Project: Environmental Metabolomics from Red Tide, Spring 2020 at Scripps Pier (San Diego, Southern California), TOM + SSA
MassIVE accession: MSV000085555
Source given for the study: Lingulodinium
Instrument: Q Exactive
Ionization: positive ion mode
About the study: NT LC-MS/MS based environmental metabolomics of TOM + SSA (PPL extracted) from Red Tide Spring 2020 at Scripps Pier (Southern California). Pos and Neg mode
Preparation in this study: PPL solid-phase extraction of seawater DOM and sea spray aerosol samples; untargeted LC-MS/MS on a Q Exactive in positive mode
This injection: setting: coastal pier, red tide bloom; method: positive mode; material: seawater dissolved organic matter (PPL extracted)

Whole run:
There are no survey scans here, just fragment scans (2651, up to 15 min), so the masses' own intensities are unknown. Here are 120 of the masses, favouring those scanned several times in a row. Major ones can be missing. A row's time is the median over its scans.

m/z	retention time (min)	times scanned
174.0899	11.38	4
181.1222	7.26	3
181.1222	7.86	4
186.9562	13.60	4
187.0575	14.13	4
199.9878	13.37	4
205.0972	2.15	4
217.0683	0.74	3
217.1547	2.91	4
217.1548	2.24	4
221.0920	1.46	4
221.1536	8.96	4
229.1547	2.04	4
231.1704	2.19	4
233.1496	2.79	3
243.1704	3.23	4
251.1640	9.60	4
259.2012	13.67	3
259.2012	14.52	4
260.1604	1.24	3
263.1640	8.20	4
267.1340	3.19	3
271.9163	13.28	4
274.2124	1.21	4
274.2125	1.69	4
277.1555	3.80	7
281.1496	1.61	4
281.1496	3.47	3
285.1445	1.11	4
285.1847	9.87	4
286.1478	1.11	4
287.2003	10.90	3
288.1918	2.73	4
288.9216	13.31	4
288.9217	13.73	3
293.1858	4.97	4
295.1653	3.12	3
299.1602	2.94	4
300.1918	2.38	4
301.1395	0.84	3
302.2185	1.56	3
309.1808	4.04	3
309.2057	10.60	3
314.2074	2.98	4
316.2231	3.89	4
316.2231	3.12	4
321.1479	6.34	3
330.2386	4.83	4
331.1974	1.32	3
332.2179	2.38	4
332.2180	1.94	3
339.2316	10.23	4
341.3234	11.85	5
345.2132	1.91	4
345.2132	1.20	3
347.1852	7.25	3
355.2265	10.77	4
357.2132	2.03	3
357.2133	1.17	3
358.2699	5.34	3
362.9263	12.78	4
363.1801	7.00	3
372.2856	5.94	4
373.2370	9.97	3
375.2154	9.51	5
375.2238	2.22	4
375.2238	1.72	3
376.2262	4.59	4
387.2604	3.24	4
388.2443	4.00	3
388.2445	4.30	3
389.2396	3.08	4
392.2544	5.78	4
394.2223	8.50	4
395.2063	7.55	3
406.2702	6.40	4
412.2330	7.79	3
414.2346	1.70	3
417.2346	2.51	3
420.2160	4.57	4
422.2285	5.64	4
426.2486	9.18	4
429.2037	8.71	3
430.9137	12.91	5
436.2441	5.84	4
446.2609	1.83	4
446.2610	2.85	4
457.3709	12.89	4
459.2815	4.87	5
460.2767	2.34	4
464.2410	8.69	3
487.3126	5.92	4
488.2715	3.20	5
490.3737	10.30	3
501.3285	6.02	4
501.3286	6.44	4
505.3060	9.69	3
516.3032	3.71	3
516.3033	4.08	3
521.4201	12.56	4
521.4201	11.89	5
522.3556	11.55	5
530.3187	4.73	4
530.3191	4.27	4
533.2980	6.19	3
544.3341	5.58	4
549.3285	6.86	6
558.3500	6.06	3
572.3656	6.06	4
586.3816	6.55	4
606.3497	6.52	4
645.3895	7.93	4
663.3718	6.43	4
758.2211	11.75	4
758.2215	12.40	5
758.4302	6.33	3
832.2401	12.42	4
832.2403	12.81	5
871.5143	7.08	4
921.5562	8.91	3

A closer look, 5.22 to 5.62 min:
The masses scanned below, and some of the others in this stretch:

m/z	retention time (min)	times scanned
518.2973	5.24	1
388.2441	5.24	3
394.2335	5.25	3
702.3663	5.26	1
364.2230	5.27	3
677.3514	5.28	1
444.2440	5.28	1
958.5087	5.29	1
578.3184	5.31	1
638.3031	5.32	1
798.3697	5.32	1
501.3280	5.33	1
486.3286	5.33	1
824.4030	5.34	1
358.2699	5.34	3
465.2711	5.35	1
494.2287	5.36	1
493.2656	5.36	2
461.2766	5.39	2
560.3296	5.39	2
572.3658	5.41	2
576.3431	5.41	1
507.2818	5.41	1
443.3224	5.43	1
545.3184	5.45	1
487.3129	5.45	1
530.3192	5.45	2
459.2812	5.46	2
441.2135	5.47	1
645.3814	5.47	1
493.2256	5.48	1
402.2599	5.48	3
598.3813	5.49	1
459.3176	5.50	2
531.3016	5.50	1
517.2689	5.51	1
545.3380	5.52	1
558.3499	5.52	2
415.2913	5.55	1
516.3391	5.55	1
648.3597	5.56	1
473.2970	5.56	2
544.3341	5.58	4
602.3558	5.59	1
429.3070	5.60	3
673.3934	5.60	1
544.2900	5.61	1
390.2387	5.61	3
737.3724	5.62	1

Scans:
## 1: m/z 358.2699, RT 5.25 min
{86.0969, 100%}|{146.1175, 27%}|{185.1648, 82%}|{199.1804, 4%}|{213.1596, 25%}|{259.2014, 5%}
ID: C18H36N3O4+; most likely C18H35N3O4 as [M+H]+. No structure assigned. Confidence 0.97. Likely class: Polypeptides.
Peak formulas, by exact mass:
259.2014: C13H27N2O3+
213.1596: C11H21N2O2+
199.1804: C11H23N2O+
185.1648: C10H21N2O+
146.1175: C7H16NO2+
86.0969: C5H12N+

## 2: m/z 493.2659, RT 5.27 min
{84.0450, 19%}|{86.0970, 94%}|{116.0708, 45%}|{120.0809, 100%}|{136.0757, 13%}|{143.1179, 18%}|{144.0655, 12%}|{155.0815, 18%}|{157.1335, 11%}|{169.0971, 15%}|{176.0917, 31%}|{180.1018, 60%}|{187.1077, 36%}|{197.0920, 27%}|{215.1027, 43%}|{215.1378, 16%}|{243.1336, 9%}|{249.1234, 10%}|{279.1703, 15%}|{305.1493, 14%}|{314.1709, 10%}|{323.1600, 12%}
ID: Ion formula probably C24H37N4O7+. Confidence 0.51.
Peak formulas, by exact mass:
323.1600: C16H23N2O5+
314.1709: C14H24N3O5+
305.1493: C16H21N2O4+
279.1703: C15H23N2O3+
249.1234: C13H17N2O3+
243.1336: C11H19N2O4+
215.1027: C9H15N2O4+
197.0920: C9H13N2O3+
187.1077: C8H15N2O3+
180.1018: C10H14NO2+
176.0917: C7H14NO4+
169.0971: C8H13N2O2+
157.1335: C8H17N2O+
155.0815: C7H11N2O2+
144.0655: C6H10NO3+
143.1179: C7H15N2O+
136.0757: C8H10NO+
116.0708: C5H10NO2+
86.0970: C5H12N+
84.0450: C4H6NO+

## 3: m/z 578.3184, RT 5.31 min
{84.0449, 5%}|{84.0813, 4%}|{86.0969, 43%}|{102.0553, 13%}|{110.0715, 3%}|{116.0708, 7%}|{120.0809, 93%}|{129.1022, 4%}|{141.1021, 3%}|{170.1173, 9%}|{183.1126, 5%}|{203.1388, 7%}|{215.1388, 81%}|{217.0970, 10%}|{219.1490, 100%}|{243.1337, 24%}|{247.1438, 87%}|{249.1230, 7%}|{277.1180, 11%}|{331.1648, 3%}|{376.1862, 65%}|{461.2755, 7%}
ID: C28H44N5O8+; most likely C28H43N5O8 as [M+H]+. No structure assigned. Confidence 0.95. Likely class: Carboxylic acids and derivatives.
Peak formulas, by exact mass:
461.2755: C24H37N4O5+
376.1862: C19H26N3O5+
277.1180: C14H17N2O4+
249.1230: C13H17N2O3+
247.1438: C14H19N2O2+
243.1337: C11H19N2O4+
219.1490: C13H19N2O+
217.0970: C12H13N2O2+
215.1388: C10H19N2O3+
203.1388: C9H19N2O3+
183.1126: C9H15N2O2+
170.1173: C9H16NO2+
116.0708: C5H10NO2+
102.0553: C4H8NO2+
86.0969: C5H12N+
84.0813: C5H10N+
84.0449: C4H6NO+

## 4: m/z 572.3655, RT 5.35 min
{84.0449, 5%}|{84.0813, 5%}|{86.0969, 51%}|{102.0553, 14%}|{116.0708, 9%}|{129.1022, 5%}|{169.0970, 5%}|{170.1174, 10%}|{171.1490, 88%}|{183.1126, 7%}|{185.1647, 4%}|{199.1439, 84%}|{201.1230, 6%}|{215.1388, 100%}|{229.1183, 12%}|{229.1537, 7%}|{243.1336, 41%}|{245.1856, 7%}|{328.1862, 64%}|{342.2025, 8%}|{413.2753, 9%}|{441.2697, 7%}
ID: C27H50N5O8+; most likely C27H49N5O8 as [M+H]+. No structure assigned. Confidence 0.96. Likely class: Carboxylic acids and derivatives.
Peak formulas, by exact mass:
441.2697: C21H37N4O6+
413.2753: C20H37N4O5+
342.2025: C16H28N3O5+
328.1862: C15H26N3O5+
245.1856: C12H25N2O3+
243.1336: C11H19N2O4+
229.1183: C10H17N2O4+
215.1388: C10H19N2O3+
201.1230: C9H17N2O3+
199.1439: C10H19N2O2+
185.1647: C10H21N2O+
183.1126: C9H15N2O2+
171.1490: C9H19N2O+
170.1174: C9H16NO2+
169.0970: C8H13N2O2+
116.0708: C5H10NO2+
102.0553: C4H8NO2+
86.0969: C5H12N+
84.0813: C5H10N+
84.0449: C4H6NO+

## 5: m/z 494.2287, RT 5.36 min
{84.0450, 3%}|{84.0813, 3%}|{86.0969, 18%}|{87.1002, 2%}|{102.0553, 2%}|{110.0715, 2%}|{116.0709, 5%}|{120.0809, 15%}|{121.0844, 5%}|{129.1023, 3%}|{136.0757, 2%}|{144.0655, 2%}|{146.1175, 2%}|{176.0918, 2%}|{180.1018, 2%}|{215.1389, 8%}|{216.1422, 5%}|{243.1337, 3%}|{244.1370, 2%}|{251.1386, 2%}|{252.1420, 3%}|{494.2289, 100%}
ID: Small ions: 146.1175 C7H16NO2+, 144.0655 C6H10NO3+, 136.0757 C8H10NO+, 116.0709 C5H10NO2+, 110.0715 C5H8N3+, 102.0553 C4H8NO2+, 86.0969 C5H12N+, 84.0813 C5H10N+, 84.0450 C4H6NO+.

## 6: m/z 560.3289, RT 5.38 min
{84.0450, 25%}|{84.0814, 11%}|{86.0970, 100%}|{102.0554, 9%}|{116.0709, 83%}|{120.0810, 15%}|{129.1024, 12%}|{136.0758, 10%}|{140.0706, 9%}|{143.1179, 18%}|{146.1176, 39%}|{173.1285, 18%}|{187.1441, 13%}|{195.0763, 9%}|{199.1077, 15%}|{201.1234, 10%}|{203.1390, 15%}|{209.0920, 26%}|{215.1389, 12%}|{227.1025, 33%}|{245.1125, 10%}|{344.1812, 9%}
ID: Small ions: 173.1285 C8H17N2O2+, 146.1176 C7H16NO2+, 143.1179 C7H15N2O+, 140.0706 C7H10NO2+, 136.0758 C8H10NO+, 116.0709 C5H10NO2+, 102.0554 C4H8NO2+, 86.0970 C5H12N+, 84.0814 C5H10N+, 84.0450 C4H6NO+. Ranked ion formulas (unconfirmed): C25H46N5O9+, score 0.45.

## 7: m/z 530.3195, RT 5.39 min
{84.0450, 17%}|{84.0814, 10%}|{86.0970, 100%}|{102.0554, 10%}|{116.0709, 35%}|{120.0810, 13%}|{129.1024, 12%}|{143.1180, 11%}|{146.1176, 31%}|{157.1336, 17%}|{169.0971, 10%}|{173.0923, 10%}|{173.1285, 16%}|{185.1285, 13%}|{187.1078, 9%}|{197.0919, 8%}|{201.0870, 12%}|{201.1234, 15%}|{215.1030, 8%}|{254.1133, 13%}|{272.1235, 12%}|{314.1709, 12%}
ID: Ion formula probably C24H44N5O8+. The call may need more than this one scan. Confidence 0.57.
Peak formulas, by exact mass:
314.1709: C14H24N3O5+
272.1235: C11H18N3O5+
254.1133: C11H16N3O4+
215.1030: C9H15N2O4+
201.1234: C9H17N2O3+
201.0870: C8H13N2O4+
197.0919: C9H13N2O3+
187.1078: C8H15N2O3+
185.1285: C9H17N2O2+
173.1285: C8H17N2O2+
173.0923: C7H13N2O3+
169.0971: C8H13N2O2+
157.1336: C8H17N2O+
146.1176: C7H16NO2+
143.1180: C7H15N2O+
116.0709: C5H10NO2+
102.0554: C4H8NO2+
86.0970: C5H12N+
84.0814: C5H10N+
84.0450: C4H6NO+

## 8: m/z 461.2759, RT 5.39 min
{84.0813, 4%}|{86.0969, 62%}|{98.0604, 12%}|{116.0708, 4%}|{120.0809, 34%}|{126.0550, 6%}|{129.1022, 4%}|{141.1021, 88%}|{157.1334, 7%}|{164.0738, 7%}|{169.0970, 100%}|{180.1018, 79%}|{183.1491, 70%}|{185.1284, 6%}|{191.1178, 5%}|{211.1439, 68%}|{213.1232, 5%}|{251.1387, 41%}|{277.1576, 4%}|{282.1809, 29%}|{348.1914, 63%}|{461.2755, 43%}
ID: C24H37N4O5+; most likely C24H36N4O5 as [M+H]+. No structure assigned. Confidence 0.94. Likely class: Polypeptides.
Peak formulas, by exact mass:
461.2755: C24H37N4O5+ precursor
348.1914: C18H26N3O4+
282.1809: C14H24N3O3+
251.1387: C13H19N2O3+
213.1232: C10H17N2O3+
211.1439: C11H19N2O2+
191.1178: C11H15N2O+
185.1284: C9H17N2O2+
183.1491: C10H19N2O+
180.1018: C10H14NO2+
169.0970: C8H13N2O2+
157.1334: C8H17N2O+
141.1021: C7H13N2O+
126.0550: C6H8NO2+
116.0708: C5H10NO2+
98.0604: C5H8NO+
86.0969: C5H12N+
84.0813: C5H10N+
Ranked candidates for C24H36N4O5 [M+H]+:
COC(=O)C(Cc1ccccc1)NC(=O)C(C)NC(=O)C1CCCN1C(=O)C(N)CC(C)C (in silico): 0.10
CCC(C)C(N)C(=O)N1CCCC1C(=O)NC(C)C(=O)NC(Cc1ccccc1)C(=O)OC (in silico): 0.05
none of these: 0.85

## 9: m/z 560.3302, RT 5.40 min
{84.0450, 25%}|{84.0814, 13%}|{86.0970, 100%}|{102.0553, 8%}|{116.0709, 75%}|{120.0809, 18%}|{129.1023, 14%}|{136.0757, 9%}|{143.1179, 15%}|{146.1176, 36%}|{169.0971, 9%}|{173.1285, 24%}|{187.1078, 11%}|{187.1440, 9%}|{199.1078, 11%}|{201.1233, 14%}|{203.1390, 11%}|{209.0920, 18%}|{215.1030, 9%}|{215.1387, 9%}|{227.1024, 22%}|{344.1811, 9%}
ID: Small ions: 173.1285 C8H17N2O2+, 169.0971 C8H13N2O2+, 146.1176 C7H16NO2+, 143.1179 C7H15N2O+, 136.0757 C8H10NO+, 116.0709 C5H10NO2+, 102.0553 C4H8NO2+, 86.0970 C5H12N+, 84.0814 C5H10N+, 84.0450 C4H6NO+. Ranked ion formulas (unconfirmed): C28H47N3NaO7+, score 0.33.

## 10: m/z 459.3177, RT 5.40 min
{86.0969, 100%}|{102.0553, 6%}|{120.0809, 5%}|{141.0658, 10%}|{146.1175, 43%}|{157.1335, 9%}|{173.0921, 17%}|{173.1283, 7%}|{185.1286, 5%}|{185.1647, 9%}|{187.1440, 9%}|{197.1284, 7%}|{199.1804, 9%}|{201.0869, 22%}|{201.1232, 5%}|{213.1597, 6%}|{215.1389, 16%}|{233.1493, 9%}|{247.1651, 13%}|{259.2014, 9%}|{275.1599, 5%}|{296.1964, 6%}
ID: C22H43N4O6+; most likely C22H42N4O6 as [M+H]+. No structure assigned. Confidence 0.81.
Peak formulas, by exact mass:
296.1964: C15H26N3O3+
275.1599: C12H23N2O5+
259.2014: C13H27N2O3+
247.1651: C11H23N2O4+
233.1493: C10H21N2O4+
215.1389: C10H19N2O3+
213.1597: C11H21N2O2+
201.1232: C9H17N2O3+
201.0869: C8H13N2O4+
199.1804: C11H23N2O+
197.1284: C10H17N2O2+
187.1440: C9H19N2O2+
185.1647: C10H21N2O+
185.1286: C9H17N2O2+
173.1283: C8H17N2O2+
173.0921: C7H13N2O3+
157.1335: C8H17N2O+
146.1175: C7H16NO2+
141.0658: C6H9N2O2+
102.0553: C4H8NO2+
86.0969: C5H12N+

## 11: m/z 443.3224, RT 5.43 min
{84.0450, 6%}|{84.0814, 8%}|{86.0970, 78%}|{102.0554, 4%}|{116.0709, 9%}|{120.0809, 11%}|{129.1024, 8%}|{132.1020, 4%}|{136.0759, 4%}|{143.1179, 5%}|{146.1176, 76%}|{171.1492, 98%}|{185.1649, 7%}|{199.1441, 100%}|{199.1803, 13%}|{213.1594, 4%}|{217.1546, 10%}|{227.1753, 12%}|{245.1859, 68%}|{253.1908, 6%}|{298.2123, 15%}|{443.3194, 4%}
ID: C22H43N4O5+; most likely C22H42N4O5 as [M+H]+. No structure assigned. Confidence 0.99. Likely class: Polypeptides.
Peak formulas, by exact mass:
443.3194: C22H43N4O5+ precursor
298.2123: C15H28N3O3+
253.1908: C14H25N2O2+
245.1859: C12H25N2O3+
227.1753: C12H23N2O2+
217.1546: C10H21N2O3+
213.1594: C11H21N2O2+
199.1803: C11H23N2O+
199.1441: C10H19N2O2+
185.1649: C10H21N2O+
171.1492: C9H19N2O+
146.1176: C7H16NO2+
143.1179: C7H15N2O+
132.1020: C6H14NO2+
116.0709: C5H10NO2+
86.0970: C5H12N+
84.0814: C5H10N+
84.0450: C4H6NO+

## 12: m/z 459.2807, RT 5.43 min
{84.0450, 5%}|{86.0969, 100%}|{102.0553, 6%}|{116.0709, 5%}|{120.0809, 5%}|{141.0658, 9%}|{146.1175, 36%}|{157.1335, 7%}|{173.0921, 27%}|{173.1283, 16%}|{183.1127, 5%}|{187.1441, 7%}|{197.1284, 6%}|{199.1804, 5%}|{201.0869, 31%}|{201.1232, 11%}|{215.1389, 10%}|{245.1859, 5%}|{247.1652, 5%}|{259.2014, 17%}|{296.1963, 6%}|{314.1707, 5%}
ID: C21H39N4O7+; most likely C21H38N4O7 as [M+H]+. No structure assigned. Confidence 0.94.
Peak formulas, by exact mass:
314.1707: C14H24N3O5+
296.1963: C15H26N3O3+
259.2014: C13H27N2O3+
247.1652: C11H23N2O4+
245.1859: C12H25N2O3+
215.1389: C10H19N2O3+
201.1232: C9H17N2O3+
201.0869: C8H13N2O4+
199.1804: C11H23N2O+
197.1284: C10H17N2O2+
187.1441: C9H19N2O2+
183.1127: C9H15N2O2+
173.1283: C8H17N2O2+
173.0921: C7H13N2O3+
157.1335: C8H17N2O+
146.1175: C7H16NO2+
141.0658: C6H9N2O2+
116.0709: C5H10NO2+
102.0553: C4H8NO2+
86.0969: C5H12N+
84.0450: C4H6NO+

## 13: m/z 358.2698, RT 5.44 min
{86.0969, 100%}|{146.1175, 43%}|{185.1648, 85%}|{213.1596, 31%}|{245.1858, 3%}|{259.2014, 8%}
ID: C18H36N3O4+; most likely C18H35N3O4 as [M+H]+. No structure assigned. Confidence 0.98. Likely class: Polypeptides.
Peak formulas, by exact mass:
259.2014: C13H27N2O3+
213.1596: C11H21N2O2+
185.1648: C10H21N2O+
146.1175: C7H16NO2+
86.0969: C5H12N+

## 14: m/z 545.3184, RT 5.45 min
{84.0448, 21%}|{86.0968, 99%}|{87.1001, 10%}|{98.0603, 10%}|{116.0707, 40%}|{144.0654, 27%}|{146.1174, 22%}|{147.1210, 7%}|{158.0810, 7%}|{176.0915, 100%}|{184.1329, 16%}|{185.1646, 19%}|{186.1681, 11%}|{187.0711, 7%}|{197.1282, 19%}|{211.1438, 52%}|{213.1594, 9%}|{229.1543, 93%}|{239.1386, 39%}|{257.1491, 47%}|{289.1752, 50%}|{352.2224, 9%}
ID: C25H45N4O9+; most likely C25H44N4O9 as [M+H]+. No structure assigned. Confidence 0.94.
Peak formulas, by exact mass:
352.2224: C18H30N3O4+
289.1752: C13H25N2O5+
257.1491: C12H21N2O4+
239.1386: C12H19N2O3+
229.1543: C11H21N2O3+
213.1594: C11H21N2O2+
211.1438: C11H19N2O2+
197.1282: C10H17N2O2+
187.0711: C7H11N2O4+
185.1646: C10H21N2O+
184.1329: C10H18NO2+
176.0915: C7H14NO4+
158.0810: C7H12NO3+
146.1174: C7H16NO2+
144.0654: C6H10NO3+
116.0707: C5H10NO2+
98.0603: C5H8NO+
86.0968: C5H12N+
84.0448: C4H6NO+

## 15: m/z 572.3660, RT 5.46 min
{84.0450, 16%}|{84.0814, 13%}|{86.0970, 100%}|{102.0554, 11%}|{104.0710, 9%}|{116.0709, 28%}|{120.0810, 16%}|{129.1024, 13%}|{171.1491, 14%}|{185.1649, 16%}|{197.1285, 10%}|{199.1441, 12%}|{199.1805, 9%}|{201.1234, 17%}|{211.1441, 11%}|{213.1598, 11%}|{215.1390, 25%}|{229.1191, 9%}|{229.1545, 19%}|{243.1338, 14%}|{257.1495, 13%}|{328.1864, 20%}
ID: Ion formula probably C27H50N5O8+. A better scan would help confirm this. Confidence 0.73.
Peak formulas, by exact mass:
328.1864: C15H26N3O5+
257.1495: C12H21N2O4+
243.1338: C11H19N2O4+
229.1545: C11H21N2O3+
229.1191: C10H17N2O4+
215.1390: C10H19N2O3+
213.1598: C11H21N2O2+
211.1441: C11H19N2O2+
201.1234: C9H17N2O3+
199.1805: C11H23N2O+
199.1441: C10H19N2O2+
197.1285: C10H17N2O2+
185.1649: C10H21N2O+
171.1491: C9H19N2O+
116.0709: C5H10NO2+
104.0710: C4H10NO2+
102.0554: C4H8NO2+
86.0970: C5H12N+
84.0814: C5H10N+
84.0450: C4H6NO+

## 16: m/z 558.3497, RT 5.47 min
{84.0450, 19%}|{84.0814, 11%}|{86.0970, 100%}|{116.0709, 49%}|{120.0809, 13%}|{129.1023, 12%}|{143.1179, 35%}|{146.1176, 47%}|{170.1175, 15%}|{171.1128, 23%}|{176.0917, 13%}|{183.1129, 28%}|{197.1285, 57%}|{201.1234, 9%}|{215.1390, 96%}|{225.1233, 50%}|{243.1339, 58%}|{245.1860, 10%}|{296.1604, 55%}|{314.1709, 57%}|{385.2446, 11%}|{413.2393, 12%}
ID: C26H48N5O8+; most likely C26H47N5O8 as [M+H]+. No structure assigned. Confidence 1.00.
Peak formulas, by exact mass:
413.2393: C19H33N4O6+
385.2446: C18H33N4O5+
314.1709: C14H24N3O5+
296.1604: C14H22N3O4+
245.1860: C12H25N2O3+
243.1339: C11H19N2O4+
225.1233: C11H17N2O3+
215.1390: C10H19N2O3+
201.1234: C9H17N2O3+
197.1285: C10H17N2O2+
183.1129: C9H15N2O2+
176.0917: C7H14NO4+
171.1128: C8H15N2O2+
170.1175: C9H16NO2+
146.1176: C7H16NO2+
143.1179: C7H15N2O+
116.0709: C5H10NO2+
86.0970: C5H12N+
84.0814: C5H10N+
84.0450: C4H6NO+

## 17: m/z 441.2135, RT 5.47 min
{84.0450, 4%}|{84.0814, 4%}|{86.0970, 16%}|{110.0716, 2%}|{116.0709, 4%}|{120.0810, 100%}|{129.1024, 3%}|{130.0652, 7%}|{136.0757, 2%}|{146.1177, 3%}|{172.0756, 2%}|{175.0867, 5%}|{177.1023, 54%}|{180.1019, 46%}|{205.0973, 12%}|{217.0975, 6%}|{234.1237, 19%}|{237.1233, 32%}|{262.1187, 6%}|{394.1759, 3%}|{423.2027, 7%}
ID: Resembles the [M+H]+ spectrum of PheGlyGlyPhe (NC(Cc1ccccc1)C(=O)NCC(=O)NCC(=O)NC(Cc1ccccc1)C(=O)O, m/z 427.1976); the precursor differs by +CH2. So [M+H]+ of C23H28N4O5. The scaffold is a hypothesis.
Peak formulas, by exact mass:
423.2027: C23H27N4O4+
262.1187: C13H16N3O3+
237.1233: C12H17N2O3+
217.0975: C12H13N2O2+
205.0973: C11H13N2O2+
180.1019: C10H14NO2+
177.1023: C10H13N2O+

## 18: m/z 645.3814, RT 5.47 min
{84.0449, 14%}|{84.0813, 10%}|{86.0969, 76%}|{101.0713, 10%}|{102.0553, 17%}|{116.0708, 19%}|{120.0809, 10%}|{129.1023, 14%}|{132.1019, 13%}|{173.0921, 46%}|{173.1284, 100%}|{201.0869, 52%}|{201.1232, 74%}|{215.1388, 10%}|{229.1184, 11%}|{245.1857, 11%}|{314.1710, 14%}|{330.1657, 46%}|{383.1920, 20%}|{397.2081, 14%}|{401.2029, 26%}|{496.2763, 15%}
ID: C29H53N6O10+; most likely C29H52N6O10 as [M+H]+. No structure assigned. Confidence 0.99. Likely class: Carboxylic acids and derivatives.
Peak formulas, by exact mass:
496.2763: C23H38N5O7+
401.2029: C17H29N4O7+
330.1657: C14H24N3O6+
314.1710: C14H24N3O5+
245.1857: C12H25N2O3+
229.1184: C10H17N2O4+
215.1388: C10H19N2O3+
201.1232: C9H17N2O3+
201.0869: C8H13N2O4+
173.1284: C8H17N2O2+
173.0921: C7H13N2O3+
132.1019: C6H14NO2+
116.0708: C5H10NO2+
102.0553: C4H8NO2+
101.0713: C4H9N2O+
86.0969: C5H12N+
84.0813: C5H10N+
84.0449: C4H6NO+

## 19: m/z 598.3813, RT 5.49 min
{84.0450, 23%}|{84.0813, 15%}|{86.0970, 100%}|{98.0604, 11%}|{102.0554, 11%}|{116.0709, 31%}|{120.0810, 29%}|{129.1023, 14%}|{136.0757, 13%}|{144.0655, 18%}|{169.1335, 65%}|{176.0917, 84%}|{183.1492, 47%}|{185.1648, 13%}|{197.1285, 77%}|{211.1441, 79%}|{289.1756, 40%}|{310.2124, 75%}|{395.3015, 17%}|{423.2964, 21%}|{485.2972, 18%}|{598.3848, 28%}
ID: C29H52N5O8+; most likely C29H51N5O8 as [M+H]+. No structure assigned. Confidence 0.98. Likely class: Polypeptides.
Peak formulas, by exact mass:
598.3848: C29H52N5O8+ precursor
485.2972: C23H41N4O7+
395.3015: C21H39N4O3+
310.2124: C16H28N3O3+
289.1756: C13H25N2O5+
211.1441: C11H19N2O2+
197.1285: C10H17N2O2+
185.1648: C10H21N2O+
183.1492: C10H19N2O+
176.0917: C7H14NO4+
169.1335: C9H17N2O+
144.0655: C6H10NO3+
136.0757: C8H10NO+
116.0709: C5H10NO2+
102.0554: C4H8NO2+
98.0604: C5H8NO+
86.0970: C5H12N+
84.0813: C5H10N+
84.0450: C4H6NO+

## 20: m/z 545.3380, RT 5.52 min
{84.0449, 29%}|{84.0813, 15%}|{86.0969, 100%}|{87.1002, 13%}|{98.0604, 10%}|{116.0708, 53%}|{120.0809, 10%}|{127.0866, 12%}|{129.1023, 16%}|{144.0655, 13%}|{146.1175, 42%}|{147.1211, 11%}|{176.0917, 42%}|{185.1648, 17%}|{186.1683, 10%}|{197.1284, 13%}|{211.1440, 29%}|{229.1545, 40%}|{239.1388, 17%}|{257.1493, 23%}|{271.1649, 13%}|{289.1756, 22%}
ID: Ion formula probably C25H46N5O8+. What was isolated is the M+1 isotope of that ion. Confidence 0.51.

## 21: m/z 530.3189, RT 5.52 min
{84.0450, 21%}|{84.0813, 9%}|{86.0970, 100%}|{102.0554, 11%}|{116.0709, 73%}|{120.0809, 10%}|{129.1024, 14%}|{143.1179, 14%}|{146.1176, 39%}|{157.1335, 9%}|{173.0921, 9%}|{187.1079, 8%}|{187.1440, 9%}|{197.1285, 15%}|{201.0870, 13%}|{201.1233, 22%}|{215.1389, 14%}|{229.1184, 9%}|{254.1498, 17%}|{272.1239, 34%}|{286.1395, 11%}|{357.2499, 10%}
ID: Ion formula probably C24H44N5O8+. The call may need more than this one scan. Confidence 0.55.
Peak formulas, by exact mass:
357.2499: C17H33N4O4+
286.1395: C12H20N3O5+
272.1239: C11H18N3O5+
254.1498: C12H20N3O3+
229.1184: C10H17N2O4+
215.1389: C10H19N2O3+
201.1233: C9H17N2O3+
201.0870: C8H13N2O4+
197.1285: C10H17N2O2+
187.1440: C9H19N2O2+
187.1079: C8H15N2O3+
173.0921: C7H13N2O3+
157.1335: C8H17N2O+
146.1176: C7H16NO2+
143.1179: C7H15N2O+
116.0709: C5H10NO2+
102.0554: C4H8NO2+
86.0970: C5H12N+
84.0813: C5H10N+
84.0450: C4H6NO+

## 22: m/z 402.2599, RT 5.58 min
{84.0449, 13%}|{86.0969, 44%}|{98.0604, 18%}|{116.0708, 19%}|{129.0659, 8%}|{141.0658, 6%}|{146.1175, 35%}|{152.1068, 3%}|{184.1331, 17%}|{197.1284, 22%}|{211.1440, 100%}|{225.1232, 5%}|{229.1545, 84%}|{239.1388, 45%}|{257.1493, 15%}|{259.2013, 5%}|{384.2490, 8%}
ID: C19H36N3O6+; most likely C19H35N3O6 as [M+H]+. No structure assigned. Confidence 1.00. Likely class: Polypeptides.
Peak formulas, by exact mass:
384.2490: C19H34N3O5+
259.2013: C13H27N2O3+
257.1493: C12H21N2O4+
239.1388: C12H19N2O3+
229.1545: C11H21N2O3+
225.1232: C11H17N2O3+
211.1440: C11H19N2O2+
197.1284: C10H17N2O2+
184.1331: C10H18NO2+
146.1175: C7H16NO2+
141.0658: C6H9N2O2+
129.0659: C5H9N2O2+
116.0708: C5H10NO2+
98.0604: C5H8NO+
86.0969: C5H12N+
84.0449: C4H6NO+

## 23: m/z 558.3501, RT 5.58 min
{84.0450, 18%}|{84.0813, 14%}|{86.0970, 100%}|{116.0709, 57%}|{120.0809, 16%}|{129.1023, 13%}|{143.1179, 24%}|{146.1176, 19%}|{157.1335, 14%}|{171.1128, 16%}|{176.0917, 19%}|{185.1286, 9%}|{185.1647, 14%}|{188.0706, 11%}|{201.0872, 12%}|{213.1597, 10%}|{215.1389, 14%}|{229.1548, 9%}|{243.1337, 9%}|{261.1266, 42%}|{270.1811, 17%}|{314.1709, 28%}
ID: C26H48N5O8+; most likely C26H47N5O8 as [M+H]+. No structure assigned. A better scan would help confirm this. Confidence 0.75.
Peak formulas, by exact mass:
314.1709: C14H24N3O5+
270.1811: C13H24N3O3+
243.1337: C11H19N2O4+
229.1548: C11H21N2O3+
215.1389: C10H19N2O3+
213.1597: C11H21N2O2+
201.0872: C8H13N2O4+
188.0706: C11H10NO2+
185.1647: C10H21N2O+
185.1286: C9H17N2O2+
176.0917: C7H14NO4+
171.1128: C8H15N2O2+
157.1335: C8H17N2O+
146.1176: C7H16NO2+
143.1179: C7H15N2O+
116.0709: C5H10NO2+
86.0970: C5H12N+
84.0813: C5H10N+
84.0450: C4H6NO+

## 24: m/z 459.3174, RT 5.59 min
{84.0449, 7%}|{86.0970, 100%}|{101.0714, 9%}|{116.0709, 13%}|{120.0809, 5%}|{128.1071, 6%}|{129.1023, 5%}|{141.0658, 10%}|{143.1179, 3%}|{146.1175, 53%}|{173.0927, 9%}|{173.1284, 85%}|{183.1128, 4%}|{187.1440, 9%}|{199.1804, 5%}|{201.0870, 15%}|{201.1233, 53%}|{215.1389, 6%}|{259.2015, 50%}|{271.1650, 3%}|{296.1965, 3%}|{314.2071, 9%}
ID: C22H43N4O6+; most likely C22H42N4O6 as [M+H]+. No structure assigned. Confidence 0.99. Likely class: Polypeptides.
Peak formulas, by exact mass:
314.2071: C15H28N3O4+
259.2015: C13H27N2O3+
215.1389: C10H19N2O3+
201.1233: C9H17N2O3+
201.0870: C8H13N2O4+
199.1804: C11H23N2O+
187.1440: C9H19N2O2+
183.1128: C9H15N2O2+
173.1284: C8H17N2O2+
173.0927: C7H13N2O3+
146.1175: C7H16NO2+
141.0658: C6H9N2O2+
128.1071: C7H14NO+
116.0709: C5H10NO2+
101.0714: C4H9N2O+
86.0970: C5H12N+
84.0449: C4H6NO+

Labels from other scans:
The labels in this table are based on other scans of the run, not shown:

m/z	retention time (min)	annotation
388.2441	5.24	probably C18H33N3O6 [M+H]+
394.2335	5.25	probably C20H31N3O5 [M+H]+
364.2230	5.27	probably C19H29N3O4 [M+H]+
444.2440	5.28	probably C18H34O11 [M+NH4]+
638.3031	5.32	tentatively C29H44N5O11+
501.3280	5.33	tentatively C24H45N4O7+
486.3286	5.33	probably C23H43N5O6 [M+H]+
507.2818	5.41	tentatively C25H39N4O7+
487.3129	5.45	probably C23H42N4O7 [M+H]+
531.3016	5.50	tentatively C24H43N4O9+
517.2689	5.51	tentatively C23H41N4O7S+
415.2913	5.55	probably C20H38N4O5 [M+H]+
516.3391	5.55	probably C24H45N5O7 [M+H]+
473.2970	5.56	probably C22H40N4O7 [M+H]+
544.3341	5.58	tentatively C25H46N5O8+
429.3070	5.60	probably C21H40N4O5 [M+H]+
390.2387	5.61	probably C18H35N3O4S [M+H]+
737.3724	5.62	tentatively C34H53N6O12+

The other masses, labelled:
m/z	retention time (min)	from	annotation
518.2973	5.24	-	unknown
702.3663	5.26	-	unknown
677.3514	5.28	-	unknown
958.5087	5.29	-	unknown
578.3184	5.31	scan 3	probably C28H43N5O8 [M+H]+
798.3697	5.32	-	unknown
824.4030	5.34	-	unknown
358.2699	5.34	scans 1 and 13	probably C18H35N3O4 [M+H]+
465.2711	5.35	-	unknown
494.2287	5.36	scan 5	unknown
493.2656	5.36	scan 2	tentatively C24H37N4O7+
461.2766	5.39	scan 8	probably C24H36N4O5 [M+H]+
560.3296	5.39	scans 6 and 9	unknown
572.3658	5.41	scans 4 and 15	probably C27H49N5O8 [M+H]+
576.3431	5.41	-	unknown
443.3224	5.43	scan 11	probably C22H42N4O5 [M+H]+
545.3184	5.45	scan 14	probably C25H44N4O9 [M+H]+
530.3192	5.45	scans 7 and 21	tentatively C24H44N5O8+
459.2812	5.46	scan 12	probably C21H38N4O7 [M+H]+
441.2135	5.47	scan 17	probably C23H28N4O5 [M+H]+
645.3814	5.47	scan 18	probably C29H52N6O10 [M+H]+
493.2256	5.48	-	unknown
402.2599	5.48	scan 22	probably C19H35N3O6 [M+H]+
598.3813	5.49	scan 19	probably C29H51N5O8 [M+H]+
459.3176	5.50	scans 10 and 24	probably C22H42N4O6 [M+H]+
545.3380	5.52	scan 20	perhaps an isotope peak of C25H46N5O8+
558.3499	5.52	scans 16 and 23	probably C26H47N5O8 [M+H]+
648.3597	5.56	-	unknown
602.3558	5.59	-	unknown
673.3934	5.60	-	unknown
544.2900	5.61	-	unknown